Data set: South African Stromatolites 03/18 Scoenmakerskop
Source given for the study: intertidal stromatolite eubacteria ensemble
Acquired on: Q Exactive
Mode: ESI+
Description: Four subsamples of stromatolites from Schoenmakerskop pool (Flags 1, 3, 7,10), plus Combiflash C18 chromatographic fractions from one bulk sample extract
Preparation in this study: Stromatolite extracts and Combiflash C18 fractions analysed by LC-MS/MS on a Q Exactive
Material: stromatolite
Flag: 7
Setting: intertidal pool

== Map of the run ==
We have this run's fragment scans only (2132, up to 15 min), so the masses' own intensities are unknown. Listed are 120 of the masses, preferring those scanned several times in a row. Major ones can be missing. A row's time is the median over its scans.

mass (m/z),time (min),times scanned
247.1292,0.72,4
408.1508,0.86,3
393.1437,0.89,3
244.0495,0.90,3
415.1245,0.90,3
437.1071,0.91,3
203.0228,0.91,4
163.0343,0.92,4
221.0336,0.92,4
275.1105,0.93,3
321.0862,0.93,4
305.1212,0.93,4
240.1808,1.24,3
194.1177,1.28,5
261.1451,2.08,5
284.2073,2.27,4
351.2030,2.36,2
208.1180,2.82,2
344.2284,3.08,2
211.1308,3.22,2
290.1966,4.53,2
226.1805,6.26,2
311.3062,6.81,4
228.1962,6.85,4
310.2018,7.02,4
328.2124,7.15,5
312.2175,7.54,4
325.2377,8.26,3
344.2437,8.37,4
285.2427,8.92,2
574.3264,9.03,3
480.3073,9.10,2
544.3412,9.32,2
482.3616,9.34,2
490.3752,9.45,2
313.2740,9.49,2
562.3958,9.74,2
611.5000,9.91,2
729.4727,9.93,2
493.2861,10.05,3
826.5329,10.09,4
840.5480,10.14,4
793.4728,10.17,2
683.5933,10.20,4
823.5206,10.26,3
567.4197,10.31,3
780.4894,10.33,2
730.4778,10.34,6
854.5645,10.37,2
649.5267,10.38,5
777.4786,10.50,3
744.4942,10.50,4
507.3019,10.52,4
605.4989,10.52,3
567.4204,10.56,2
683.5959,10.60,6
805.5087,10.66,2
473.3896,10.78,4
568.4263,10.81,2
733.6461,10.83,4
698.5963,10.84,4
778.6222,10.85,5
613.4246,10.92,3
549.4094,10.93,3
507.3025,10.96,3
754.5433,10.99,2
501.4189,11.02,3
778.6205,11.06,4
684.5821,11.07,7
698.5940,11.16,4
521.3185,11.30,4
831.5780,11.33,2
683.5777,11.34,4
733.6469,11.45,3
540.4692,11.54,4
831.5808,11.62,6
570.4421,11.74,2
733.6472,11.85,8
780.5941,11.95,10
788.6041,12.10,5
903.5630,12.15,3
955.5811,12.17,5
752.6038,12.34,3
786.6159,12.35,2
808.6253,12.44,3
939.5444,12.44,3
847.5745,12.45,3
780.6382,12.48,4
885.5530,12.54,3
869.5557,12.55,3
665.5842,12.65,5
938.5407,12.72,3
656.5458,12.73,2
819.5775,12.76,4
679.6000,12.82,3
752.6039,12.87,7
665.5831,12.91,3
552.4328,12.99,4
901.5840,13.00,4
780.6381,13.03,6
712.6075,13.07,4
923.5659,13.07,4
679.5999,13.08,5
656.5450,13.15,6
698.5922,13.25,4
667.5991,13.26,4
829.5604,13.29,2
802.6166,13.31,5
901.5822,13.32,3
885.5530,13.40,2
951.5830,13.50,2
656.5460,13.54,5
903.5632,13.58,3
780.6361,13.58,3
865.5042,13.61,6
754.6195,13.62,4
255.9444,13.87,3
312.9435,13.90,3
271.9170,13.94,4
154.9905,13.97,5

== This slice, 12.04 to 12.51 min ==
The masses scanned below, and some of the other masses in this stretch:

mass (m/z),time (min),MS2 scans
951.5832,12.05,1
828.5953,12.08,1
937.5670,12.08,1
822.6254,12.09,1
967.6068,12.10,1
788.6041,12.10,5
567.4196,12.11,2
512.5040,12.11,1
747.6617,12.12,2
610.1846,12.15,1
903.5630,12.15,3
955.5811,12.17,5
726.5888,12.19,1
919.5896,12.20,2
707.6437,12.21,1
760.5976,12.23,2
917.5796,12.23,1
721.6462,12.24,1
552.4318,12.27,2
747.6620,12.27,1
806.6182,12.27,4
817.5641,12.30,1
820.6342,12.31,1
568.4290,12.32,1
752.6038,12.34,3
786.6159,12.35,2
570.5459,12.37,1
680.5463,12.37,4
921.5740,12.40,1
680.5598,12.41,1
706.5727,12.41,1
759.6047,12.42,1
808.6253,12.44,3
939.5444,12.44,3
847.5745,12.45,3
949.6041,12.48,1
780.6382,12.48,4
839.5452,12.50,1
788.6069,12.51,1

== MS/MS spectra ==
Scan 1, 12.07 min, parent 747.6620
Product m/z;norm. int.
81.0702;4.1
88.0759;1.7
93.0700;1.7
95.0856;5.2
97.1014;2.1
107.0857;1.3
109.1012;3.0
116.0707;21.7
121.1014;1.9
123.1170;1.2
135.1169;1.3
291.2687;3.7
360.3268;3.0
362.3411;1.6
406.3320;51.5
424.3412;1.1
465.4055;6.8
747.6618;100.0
By mass alone: 116.0707 C5H10NO2+, 109.1012 C8H13+, 95.0856 C7H11+, 81.0702 C6H9+. Formula candidates: C46H87N2O5+ 0.40. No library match.

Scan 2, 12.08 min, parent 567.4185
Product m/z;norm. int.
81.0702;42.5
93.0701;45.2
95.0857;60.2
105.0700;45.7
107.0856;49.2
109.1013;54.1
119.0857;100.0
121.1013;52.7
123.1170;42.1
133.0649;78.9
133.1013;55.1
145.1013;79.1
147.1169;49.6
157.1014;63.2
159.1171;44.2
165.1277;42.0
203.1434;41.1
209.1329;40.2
Likely formula C40H54O2 ([M+H]+, ion C40H55O2+).
Peaks: 209.1329 C16H17+; 203.1434 C14H19O+; 165.1277 C11H17O+; 159.1171 C12H15+; 157.1014 C12H13+; 147.1169 C11H15+; 145.1013 C11H13+; 133.1013 C10H13+; 133.0649 C9H9O+; 123.1170 C9H15+; 121.1013 C9H13+; 119.0857 C9H11+; 109.1013 C8H13+; 107.0856 C8H11+; 105.0700 C8H9+; 95.0857 C7H11+; 93.0701 C7H9+; 81.0702 C6H9+
Possible structures for C40H54O2 [M+H]+ (probability): 3'-Hydroxyechinenone, CC(C=CC=C(C)C=CC1=C(C)CC(O)CC1(C)C)=CC=CC=C(C)C=CC=C(C)C=CC1=C(C)C(=O)CCC1(C)C: 0.17; 4'-hydroxyechinenone, CC(C=CC=C(C)C=CC1=C(C)C(=O)CCC1(C)C)=CC=CC=C(C)C=CC=C(C)C=CC1=C(C)C(O)CCC1(C)C: 0.10; CC(C=CC=C(C)C=CC1=C(C)C(=O)CCC1(C)C)=CC=CC=C(C)C=CC=C(C)C=CC1=C(C)CCC(O)C1(C)C: 0.04; none of these: 0.69

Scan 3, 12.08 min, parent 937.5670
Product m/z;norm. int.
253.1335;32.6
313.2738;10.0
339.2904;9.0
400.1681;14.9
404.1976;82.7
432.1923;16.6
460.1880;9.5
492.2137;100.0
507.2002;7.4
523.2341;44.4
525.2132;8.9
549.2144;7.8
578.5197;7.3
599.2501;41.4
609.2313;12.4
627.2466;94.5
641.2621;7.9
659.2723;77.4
Ion formula probably C55H77N4O9+. Another ion of the same compound would help confirm this.
Peaks: 659.2723 C35H39N4O9+; 641.2621 C35H37N4O8+; 627.2466 C34H35N4O8+; 599.2501 C33H35N4O7+; 492.2137 C27H30N3O6+; 460.1880 C26H26N3O5+; 432.1923 C25H26N3O4+; 404.1976 C24H26N3O3+; 339.2904 C21H39O3+; 313.2738 C19H37O3+; 253.1335 C16H17N2O+

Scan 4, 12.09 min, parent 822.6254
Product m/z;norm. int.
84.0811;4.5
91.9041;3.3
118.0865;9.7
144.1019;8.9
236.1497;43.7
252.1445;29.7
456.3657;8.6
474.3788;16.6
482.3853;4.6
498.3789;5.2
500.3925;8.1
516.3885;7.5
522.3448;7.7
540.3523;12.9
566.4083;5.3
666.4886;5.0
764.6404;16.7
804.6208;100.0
DGTS or DGTA betaine lipid; DGTS 41:8; C51H83NO7; [M+H]+.
Peaks: 522.3448 C29H48NO7+; 516.3885 C28H54NO7+; 498.3789 C28H52NO6+; 482.3853 C28H52NO5+; 474.3788 C26H52NO6+; 252.1445 C10H22NO6+; 236.1497 C10H22NO5+; 144.1019 C7H14NO2+; 118.0865 C5H12NO2+; 84.0811 C5H10N+

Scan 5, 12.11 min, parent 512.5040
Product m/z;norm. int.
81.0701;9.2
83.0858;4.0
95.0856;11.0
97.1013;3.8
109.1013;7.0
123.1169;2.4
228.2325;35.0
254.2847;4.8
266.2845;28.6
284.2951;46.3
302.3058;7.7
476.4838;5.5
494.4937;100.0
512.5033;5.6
Likely formula C32H65NO3 ([M+H]+, ion C32H66NO3+).
Peaks: 512.5033 C32H66NO3+ (precursor); 494.4937 C32H64NO2+; 476.4838 C32H62NO+; 302.3058 C18H40NO2+; 284.2951 C18H38NO+; 266.2845 C18H36N+; 254.2847 C17H36N+; 228.2325 C14H30NO+; 109.1013 C8H13+; 95.0856 C7H11+; 81.0701 C6H9+

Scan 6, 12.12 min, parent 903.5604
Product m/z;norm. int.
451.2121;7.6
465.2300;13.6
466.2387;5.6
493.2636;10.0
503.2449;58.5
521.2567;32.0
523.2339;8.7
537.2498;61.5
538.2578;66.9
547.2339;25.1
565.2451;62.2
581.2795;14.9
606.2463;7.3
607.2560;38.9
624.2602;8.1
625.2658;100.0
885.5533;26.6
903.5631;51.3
Likely formula C55H74N4O7 ([M+H]+, ion C55H75N4O7+).
Peaks: 903.5631 C55H75N4O7+ (precursor); 885.5533 C55H73N4O6+; 625.2658 C35H37N4O7+; 607.2560 C35H35N4O6+; 581.2795 C36H39NO6+•; 565.2451 C33H33N4O5+; 547.2339 C33H31N4O4+; 537.2498 C32H33N4O4+; 523.2339 C31H31N4O4+; 493.2636 C36H33N2+; 466.2387 C31H32NO3+; 465.2300 C29H29N4O2+
Possible structures for C55H74N4O7 [M+H]+ (probability): C=Cc1c(C)c2cc3nc(c4c5nc(cc6[nH]c(cc1[nH]2)c(C)c6CC)C(C)=C5C(=O)OC4(O)C(=O)OC)C(CCC(=O)OCC=C(C)CCCC(C)CCCC(C)CCCC(C)C)C3C: 0.42; none of these: 0.58

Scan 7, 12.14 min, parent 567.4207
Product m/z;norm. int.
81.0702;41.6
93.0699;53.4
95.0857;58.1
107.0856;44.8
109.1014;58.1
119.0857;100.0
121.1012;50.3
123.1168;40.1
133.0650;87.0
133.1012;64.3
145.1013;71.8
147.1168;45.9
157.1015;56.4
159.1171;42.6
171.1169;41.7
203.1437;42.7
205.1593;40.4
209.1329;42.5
Likely formula C40H54O2 ([M+H]+, ion C40H55O2+).
Peaks: 209.1329 C16H17+; 205.1593 C14H21O+; 203.1437 C14H19O+; 171.1169 C13H15+; 159.1171 C12H15+; 157.1015 C12H13+; 147.1168 C11H15+; 145.1013 C11H13+; 133.1012 C10H13+; 133.0650 C9H9O+; 123.1168 C9H15+; 121.1012 C9H13+; 119.0857 C9H11+; 109.1014 C8H13+; 107.0856 C8H11+; 95.0857 C7H11+; 93.0699 C7H9+; 81.0702 C6H9+
Possible structures for C40H54O2 [M+H]+ (probability): 3'-Hydroxyechinenone, CC(C=CC=C(C)C=CC1=C(C)CC(O)CC1(C)C)=CC=CC=C(C)C=CC=C(C)C=CC1=C(C)C(=O)CCC1(C)C: 0.17; 4'-hydroxyechinenone, CC(C=CC=C(C)C=CC1=C(C)C(=O)CCC1(C)C)=CC=CC=C(C)C=CC=C(C)C=CC1=C(C)C(O)CCC1(C)C: 0.10; CC(C=CC=C(C)C=CC1=C(C)C(=O)CCC1(C)C)=CC=CC=C(C)C=CC=C(C)C=CC1=C(C)CCC(O)C1(C)C: 0.04; none of these: 0.69

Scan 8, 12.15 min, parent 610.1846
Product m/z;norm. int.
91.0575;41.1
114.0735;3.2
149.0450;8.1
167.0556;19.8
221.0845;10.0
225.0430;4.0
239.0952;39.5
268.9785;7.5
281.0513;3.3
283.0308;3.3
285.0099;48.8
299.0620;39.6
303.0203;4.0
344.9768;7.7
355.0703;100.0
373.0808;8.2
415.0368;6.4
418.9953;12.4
Likely siloxane background ion.

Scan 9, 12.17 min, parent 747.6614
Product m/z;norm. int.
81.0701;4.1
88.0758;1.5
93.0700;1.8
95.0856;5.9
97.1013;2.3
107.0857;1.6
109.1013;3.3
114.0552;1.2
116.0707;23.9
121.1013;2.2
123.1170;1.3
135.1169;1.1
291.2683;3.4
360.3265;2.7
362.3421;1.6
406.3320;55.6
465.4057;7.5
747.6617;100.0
By mass alone: 116.0707 C5H10NO2+, 109.1013 C8H13+, 95.0856 C7H11+, 81.0701 C6H9+. Formula candidates: C46H87N2O5+ 0.40. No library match.

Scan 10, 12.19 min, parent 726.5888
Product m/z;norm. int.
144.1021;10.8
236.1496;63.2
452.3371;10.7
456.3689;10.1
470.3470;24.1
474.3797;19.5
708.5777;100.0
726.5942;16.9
Ion formula probably C42H80NO8+.
Peaks: 726.5942 C42H80NO8+ (precursor); 708.5777 C42H78NO7+; 474.3797 C26H52NO6+; 470.3470 C26H48NO6+; 456.3689 C26H50NO5+; 452.3371 C26H46NO5+; 236.1496 C10H22NO5+; 144.1021 C7H14NO2+

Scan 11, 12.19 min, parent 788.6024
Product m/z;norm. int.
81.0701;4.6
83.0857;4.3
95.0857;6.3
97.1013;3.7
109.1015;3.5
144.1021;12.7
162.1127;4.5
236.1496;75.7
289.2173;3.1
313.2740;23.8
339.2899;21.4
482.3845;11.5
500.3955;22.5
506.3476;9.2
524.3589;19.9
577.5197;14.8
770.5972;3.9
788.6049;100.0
By mass alone: 162.1127 C7H16NO3+, 144.1021 C7H14NO2+, 95.0857 C7H11+, 83.0857 C6H11+, 81.0701 C6H9+. No formula scored well. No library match.

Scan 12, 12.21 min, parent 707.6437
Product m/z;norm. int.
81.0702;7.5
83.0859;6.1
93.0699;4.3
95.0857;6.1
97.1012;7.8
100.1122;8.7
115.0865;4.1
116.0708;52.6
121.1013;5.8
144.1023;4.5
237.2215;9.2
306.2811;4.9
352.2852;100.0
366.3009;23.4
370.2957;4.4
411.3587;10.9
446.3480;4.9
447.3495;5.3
By mass alone: 121.1013 C9H13+, 116.0708 C5H10NO2+, 100.1122 C6H14N+, 97.1012 C7H13+, 95.0857 C7H11+, 83.0859 C6H11+, 81.0702 C6H9+. No formula scored well. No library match.

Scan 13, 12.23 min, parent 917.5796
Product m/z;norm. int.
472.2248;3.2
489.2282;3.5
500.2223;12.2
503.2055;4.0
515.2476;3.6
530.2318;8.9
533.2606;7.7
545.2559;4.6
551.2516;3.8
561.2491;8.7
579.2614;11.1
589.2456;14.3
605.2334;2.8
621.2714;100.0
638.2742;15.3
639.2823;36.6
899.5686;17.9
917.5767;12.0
Ion formula probably C56H77N4O7+.
Peaks: 917.5767 C56H77N4O7+ (precursor); 899.5686 C56H75N4O6+; 639.2823 C36H39N4O7+; 638.2742 C36H38N4O7+•; 621.2714 C36H37N4O6+; 589.2456 C35H33N4O5+; 579.2614 C34H35N4O5+; 561.2491 C34H33N4O4+; 500.2223 C34H30NO3+

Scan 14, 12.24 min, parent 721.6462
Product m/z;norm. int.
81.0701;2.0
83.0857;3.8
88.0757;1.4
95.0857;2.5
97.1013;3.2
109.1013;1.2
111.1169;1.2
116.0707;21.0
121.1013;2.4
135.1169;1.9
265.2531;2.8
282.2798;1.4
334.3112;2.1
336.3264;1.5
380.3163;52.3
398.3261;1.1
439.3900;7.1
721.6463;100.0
Formula candidates: C44H85N2O5+ 0.61. If C44H85N2O5+: assigned product ions: 439.3900 C26H51N2O3+, 380.3163 C23H42NO3+, 265.2531 C18H33O+, 121.1013 C9H13+, 116.0707 C5H10NO2+, 97.1013 C7H13+, 95.0857 C7H11+, 83.0857 C6H11+. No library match.

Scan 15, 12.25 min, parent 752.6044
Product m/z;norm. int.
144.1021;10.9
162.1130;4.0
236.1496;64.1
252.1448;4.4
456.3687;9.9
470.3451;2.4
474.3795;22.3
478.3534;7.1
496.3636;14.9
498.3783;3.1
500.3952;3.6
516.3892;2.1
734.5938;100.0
Ion formula probably C44H82NO8+. This scan alone may not settle the call.
Peaks: 734.5938 C44H80NO7+; 496.3636 C28H50NO6+; 478.3534 C28H48NO5+; 474.3795 C26H52NO6+; 456.3687 C26H50NO5+; 252.1448 C10H22NO6+; 236.1496 C10H22NO5+; 162.1130 C7H16NO3+; 144.1021 C7H14NO2+

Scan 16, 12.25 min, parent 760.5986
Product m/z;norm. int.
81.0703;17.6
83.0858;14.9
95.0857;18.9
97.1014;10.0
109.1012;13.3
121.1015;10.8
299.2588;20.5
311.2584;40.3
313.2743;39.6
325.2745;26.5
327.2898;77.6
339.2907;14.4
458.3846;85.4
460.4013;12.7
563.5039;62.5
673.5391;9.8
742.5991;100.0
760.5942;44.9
By mass alone: 121.1015 C9H13+, 109.1012 C8H13+, 97.1014 C7H13+, 95.0857 C7H11+, 83.0858 C6H11+, 81.0703 C6H9+. No formula scored well. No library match.

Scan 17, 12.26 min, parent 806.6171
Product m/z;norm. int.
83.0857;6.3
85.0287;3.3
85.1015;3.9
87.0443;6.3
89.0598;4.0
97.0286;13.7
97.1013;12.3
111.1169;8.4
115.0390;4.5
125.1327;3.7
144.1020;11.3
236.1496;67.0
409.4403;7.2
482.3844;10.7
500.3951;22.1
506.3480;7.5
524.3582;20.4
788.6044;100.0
Mass differences fit H2O to 788.6044. By mass alone: 144.1020 C7H14NO2+, 111.1169 C8H15+, 97.1013 C7H13+, 97.0286 C5H5O2+, 87.0443 C4H7O2+, 83.0857 C6H11+. No formula scored well. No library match.

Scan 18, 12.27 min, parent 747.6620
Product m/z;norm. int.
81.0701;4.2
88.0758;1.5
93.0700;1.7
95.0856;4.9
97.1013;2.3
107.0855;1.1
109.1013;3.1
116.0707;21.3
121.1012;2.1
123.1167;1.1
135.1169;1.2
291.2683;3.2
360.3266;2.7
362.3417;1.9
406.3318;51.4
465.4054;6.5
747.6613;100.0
By mass alone: 116.0707 C5H10NO2+, 109.1013 C8H13+, 95.0856 C7H11+, 81.0701 C6H9+. Formula candidates: C46H87N2O5+ 0.41. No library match.

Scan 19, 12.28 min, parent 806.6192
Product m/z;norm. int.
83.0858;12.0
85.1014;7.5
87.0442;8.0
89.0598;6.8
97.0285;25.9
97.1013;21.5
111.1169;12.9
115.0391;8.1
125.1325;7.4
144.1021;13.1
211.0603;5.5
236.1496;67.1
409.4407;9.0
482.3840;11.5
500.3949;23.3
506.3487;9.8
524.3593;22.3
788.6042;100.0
By mass alone: 144.1021 C7H14NO2+, 125.1325 C9H17+, 115.0391 C5H7O3+, 111.1169 C8H15+, 97.1013 C7H13+, 97.0285 C5H5O2+, 89.0598 C4H9O2+, 87.0442 C4H7O2+, 85.1014 C6H13+, 83.0858 C6H11+. No formula scored well. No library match.

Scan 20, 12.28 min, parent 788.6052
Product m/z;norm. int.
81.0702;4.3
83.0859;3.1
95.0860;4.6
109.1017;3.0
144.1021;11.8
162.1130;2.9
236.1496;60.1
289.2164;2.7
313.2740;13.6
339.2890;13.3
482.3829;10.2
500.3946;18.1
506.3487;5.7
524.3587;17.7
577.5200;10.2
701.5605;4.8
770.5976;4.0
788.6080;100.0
By mass alone: 144.1021 C7H14NO2+, 95.0860 C7H11+, 83.0859 C6H11+, 81.0702 C6H9+. No formula scored well. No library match.

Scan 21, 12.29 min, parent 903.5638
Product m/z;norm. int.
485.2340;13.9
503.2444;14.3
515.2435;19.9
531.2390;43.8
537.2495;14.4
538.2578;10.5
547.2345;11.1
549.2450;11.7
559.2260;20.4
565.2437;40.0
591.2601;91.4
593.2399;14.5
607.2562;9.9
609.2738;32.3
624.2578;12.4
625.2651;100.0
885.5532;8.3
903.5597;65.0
Likely formula C55H74N4O7 ([M+H]+, ion C55H75N4O7+).
Peaks: 903.5597 C55H75N4O7+ (precursor); 885.5532 C55H73N4O6+; 625.2651 C35H37N4O7+; 624.2578 C35H36N4O7+•; 609.2738 C35H37N4O6+; 607.2562 C35H35N4O6+; 593.2399 C34H33N4O6+; 591.2601 C35H35N4O5+; 565.2437 C33H33N4O5+; 547.2345 C33H31N4O4+; 537.2495 C32H33N4O4+

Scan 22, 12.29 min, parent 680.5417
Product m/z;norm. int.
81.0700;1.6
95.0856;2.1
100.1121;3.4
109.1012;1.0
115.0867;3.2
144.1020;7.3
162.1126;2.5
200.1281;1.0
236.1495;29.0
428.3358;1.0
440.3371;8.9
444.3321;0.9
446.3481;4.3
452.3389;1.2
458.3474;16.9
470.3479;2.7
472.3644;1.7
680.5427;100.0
By mass alone: 162.1126 C7H16NO3+, 144.1020 C7H14NO2+, 115.0867 C5H11N2O+, 100.1121 C6H14N+, 95.0856 C7H11+, 81.0700 C6H9+. No formula scored well. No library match.

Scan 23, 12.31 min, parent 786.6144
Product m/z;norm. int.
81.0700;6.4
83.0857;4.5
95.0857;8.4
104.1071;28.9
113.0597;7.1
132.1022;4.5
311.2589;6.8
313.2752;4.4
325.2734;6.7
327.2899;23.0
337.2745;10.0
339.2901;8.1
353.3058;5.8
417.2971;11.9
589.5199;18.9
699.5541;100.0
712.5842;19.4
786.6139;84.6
By mass alone: 113.0597 C6H9O2+, 104.1071 C5H14NO+, 95.0857 C7H11+, 81.0700 C6H9+. No formula scored well. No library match.

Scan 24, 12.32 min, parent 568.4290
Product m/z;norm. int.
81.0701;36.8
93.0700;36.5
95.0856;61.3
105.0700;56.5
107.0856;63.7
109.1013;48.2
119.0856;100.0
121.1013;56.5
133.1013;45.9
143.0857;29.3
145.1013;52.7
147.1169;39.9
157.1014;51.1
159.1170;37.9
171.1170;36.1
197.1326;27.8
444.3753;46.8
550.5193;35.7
By mass alone: 171.1170 C13H15+, 159.1170 C12H15+, 157.1014 C12H13+, 147.1169 C11H15+, 145.1013 C11H13+, 143.0857 C11H11+, 133.1013 C10H13+, 121.1013 C9H13+, 119.0856 C9H11+, 109.1013 C8H13+, 107.0856 C8H11+, 105.0700 C8H9+, 95.0856 C7H11+, 93.0700 C7H9+, 81.0701 C6H9+. No formula scored well. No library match.

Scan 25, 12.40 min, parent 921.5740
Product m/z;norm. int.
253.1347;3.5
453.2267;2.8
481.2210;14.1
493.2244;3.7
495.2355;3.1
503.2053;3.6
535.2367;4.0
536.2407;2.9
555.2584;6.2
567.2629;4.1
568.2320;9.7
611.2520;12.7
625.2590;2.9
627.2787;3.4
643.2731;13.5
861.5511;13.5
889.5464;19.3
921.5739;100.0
Mass differences fit CH4O to 889.5464, C2H4O2 to 861.5511. No formula scored well. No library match.

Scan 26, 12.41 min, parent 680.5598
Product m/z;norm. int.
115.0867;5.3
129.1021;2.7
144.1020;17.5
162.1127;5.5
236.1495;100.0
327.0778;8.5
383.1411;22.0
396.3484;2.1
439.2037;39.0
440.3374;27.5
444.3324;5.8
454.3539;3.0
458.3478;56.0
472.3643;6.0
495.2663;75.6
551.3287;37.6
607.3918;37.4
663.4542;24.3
By mass alone: 162.1127 C7H16NO3+, 144.1020 C7H14NO2+, 115.0867 C5H11N2O+. No formula scored well. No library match.

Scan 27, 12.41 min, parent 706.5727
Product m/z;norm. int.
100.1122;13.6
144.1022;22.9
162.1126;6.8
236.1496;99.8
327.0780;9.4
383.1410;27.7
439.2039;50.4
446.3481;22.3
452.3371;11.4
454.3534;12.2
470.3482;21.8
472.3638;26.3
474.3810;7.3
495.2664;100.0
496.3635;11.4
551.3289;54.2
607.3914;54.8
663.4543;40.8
By mass alone: 162.1126 C7H16NO3+, 144.1022 C7H14NO2+, 100.1122 C6H14N+. No formula scored well. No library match.

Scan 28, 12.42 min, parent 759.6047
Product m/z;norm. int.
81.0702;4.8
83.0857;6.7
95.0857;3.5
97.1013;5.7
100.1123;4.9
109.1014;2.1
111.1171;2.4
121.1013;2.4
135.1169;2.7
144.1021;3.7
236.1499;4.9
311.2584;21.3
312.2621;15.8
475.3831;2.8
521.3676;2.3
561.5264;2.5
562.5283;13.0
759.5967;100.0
By mass alone: 144.1021 C7H14NO2+, 135.1169 C10H15+, 121.1013 C9H13+, 111.1171 C8H15+, 109.1014 C8H13+, 100.1123 C6H14N+, 97.1013 C7H13+, 95.0857 C7H11+, 83.0857 C6H11+, 81.0702 C6H9+. No formula scored well. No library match.

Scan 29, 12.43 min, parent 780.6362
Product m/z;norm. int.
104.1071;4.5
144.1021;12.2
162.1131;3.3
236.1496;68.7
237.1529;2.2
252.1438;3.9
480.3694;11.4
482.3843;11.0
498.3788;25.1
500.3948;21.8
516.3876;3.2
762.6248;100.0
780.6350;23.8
Mass differences fit H2O to 762.6248. By mass alone: 144.1021 C7H14NO2+. No formula scored well. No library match.

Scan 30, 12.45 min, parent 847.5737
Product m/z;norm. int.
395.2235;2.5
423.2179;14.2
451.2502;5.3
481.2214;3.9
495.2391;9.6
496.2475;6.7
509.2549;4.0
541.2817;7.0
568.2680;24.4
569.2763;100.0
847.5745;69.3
Likely formula C53H74N4O5 ([M+H]+, ion C53H75N4O5+). This scan alone may not settle the call.
Peaks: 847.5745 C53H75N4O5+ (precursor); 569.2763 C33H37N4O5+; 568.2680 C33H36N4O5+•; 541.2817 C32H37N4O4+; 495.2391 C30H31N4O3+

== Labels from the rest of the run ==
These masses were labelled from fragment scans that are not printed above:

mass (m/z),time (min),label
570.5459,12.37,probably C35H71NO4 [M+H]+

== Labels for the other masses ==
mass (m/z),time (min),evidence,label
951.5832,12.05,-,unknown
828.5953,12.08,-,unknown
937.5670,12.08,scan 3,tentatively C55H77N4O9+
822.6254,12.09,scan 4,"DGTS 41:8, C51H83NO7 [M+H]+"
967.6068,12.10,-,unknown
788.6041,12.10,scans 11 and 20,unknown
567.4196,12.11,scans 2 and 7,probably C40H54O2 [M+H]+
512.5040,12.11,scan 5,probably C32H65NO3 [M+H]+
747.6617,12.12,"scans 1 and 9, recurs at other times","unknown (perhaps background, or a peak's tail)"
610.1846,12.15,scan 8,probably a siloxane background ion
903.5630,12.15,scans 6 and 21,probably C55H74N4O7 [M+H]+
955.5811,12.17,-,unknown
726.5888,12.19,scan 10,tentatively C42H80NO8+
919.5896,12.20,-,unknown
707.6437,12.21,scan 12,unknown
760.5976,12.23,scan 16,unknown
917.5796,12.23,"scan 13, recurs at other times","tentatively C56H77N4O7+ (perhaps background, or a peak's tail)"
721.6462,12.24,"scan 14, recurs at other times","unknown (perhaps background, or a peak's tail)"
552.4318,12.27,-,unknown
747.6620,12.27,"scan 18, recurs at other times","unknown (perhaps background, or a peak's tail)"
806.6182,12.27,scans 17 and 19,unknown
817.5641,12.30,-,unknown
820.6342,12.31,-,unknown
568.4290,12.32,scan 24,unknown
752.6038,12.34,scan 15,tentatively C44H82NO8+
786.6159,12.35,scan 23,unknown
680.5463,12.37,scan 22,unknown
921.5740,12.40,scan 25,unknown
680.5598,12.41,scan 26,unknown
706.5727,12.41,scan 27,unknown
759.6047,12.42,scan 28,unknown
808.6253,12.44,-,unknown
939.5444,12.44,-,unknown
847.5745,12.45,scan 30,probably C53H74N4O5 [M+H]+
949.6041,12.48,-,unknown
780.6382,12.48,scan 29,unknown
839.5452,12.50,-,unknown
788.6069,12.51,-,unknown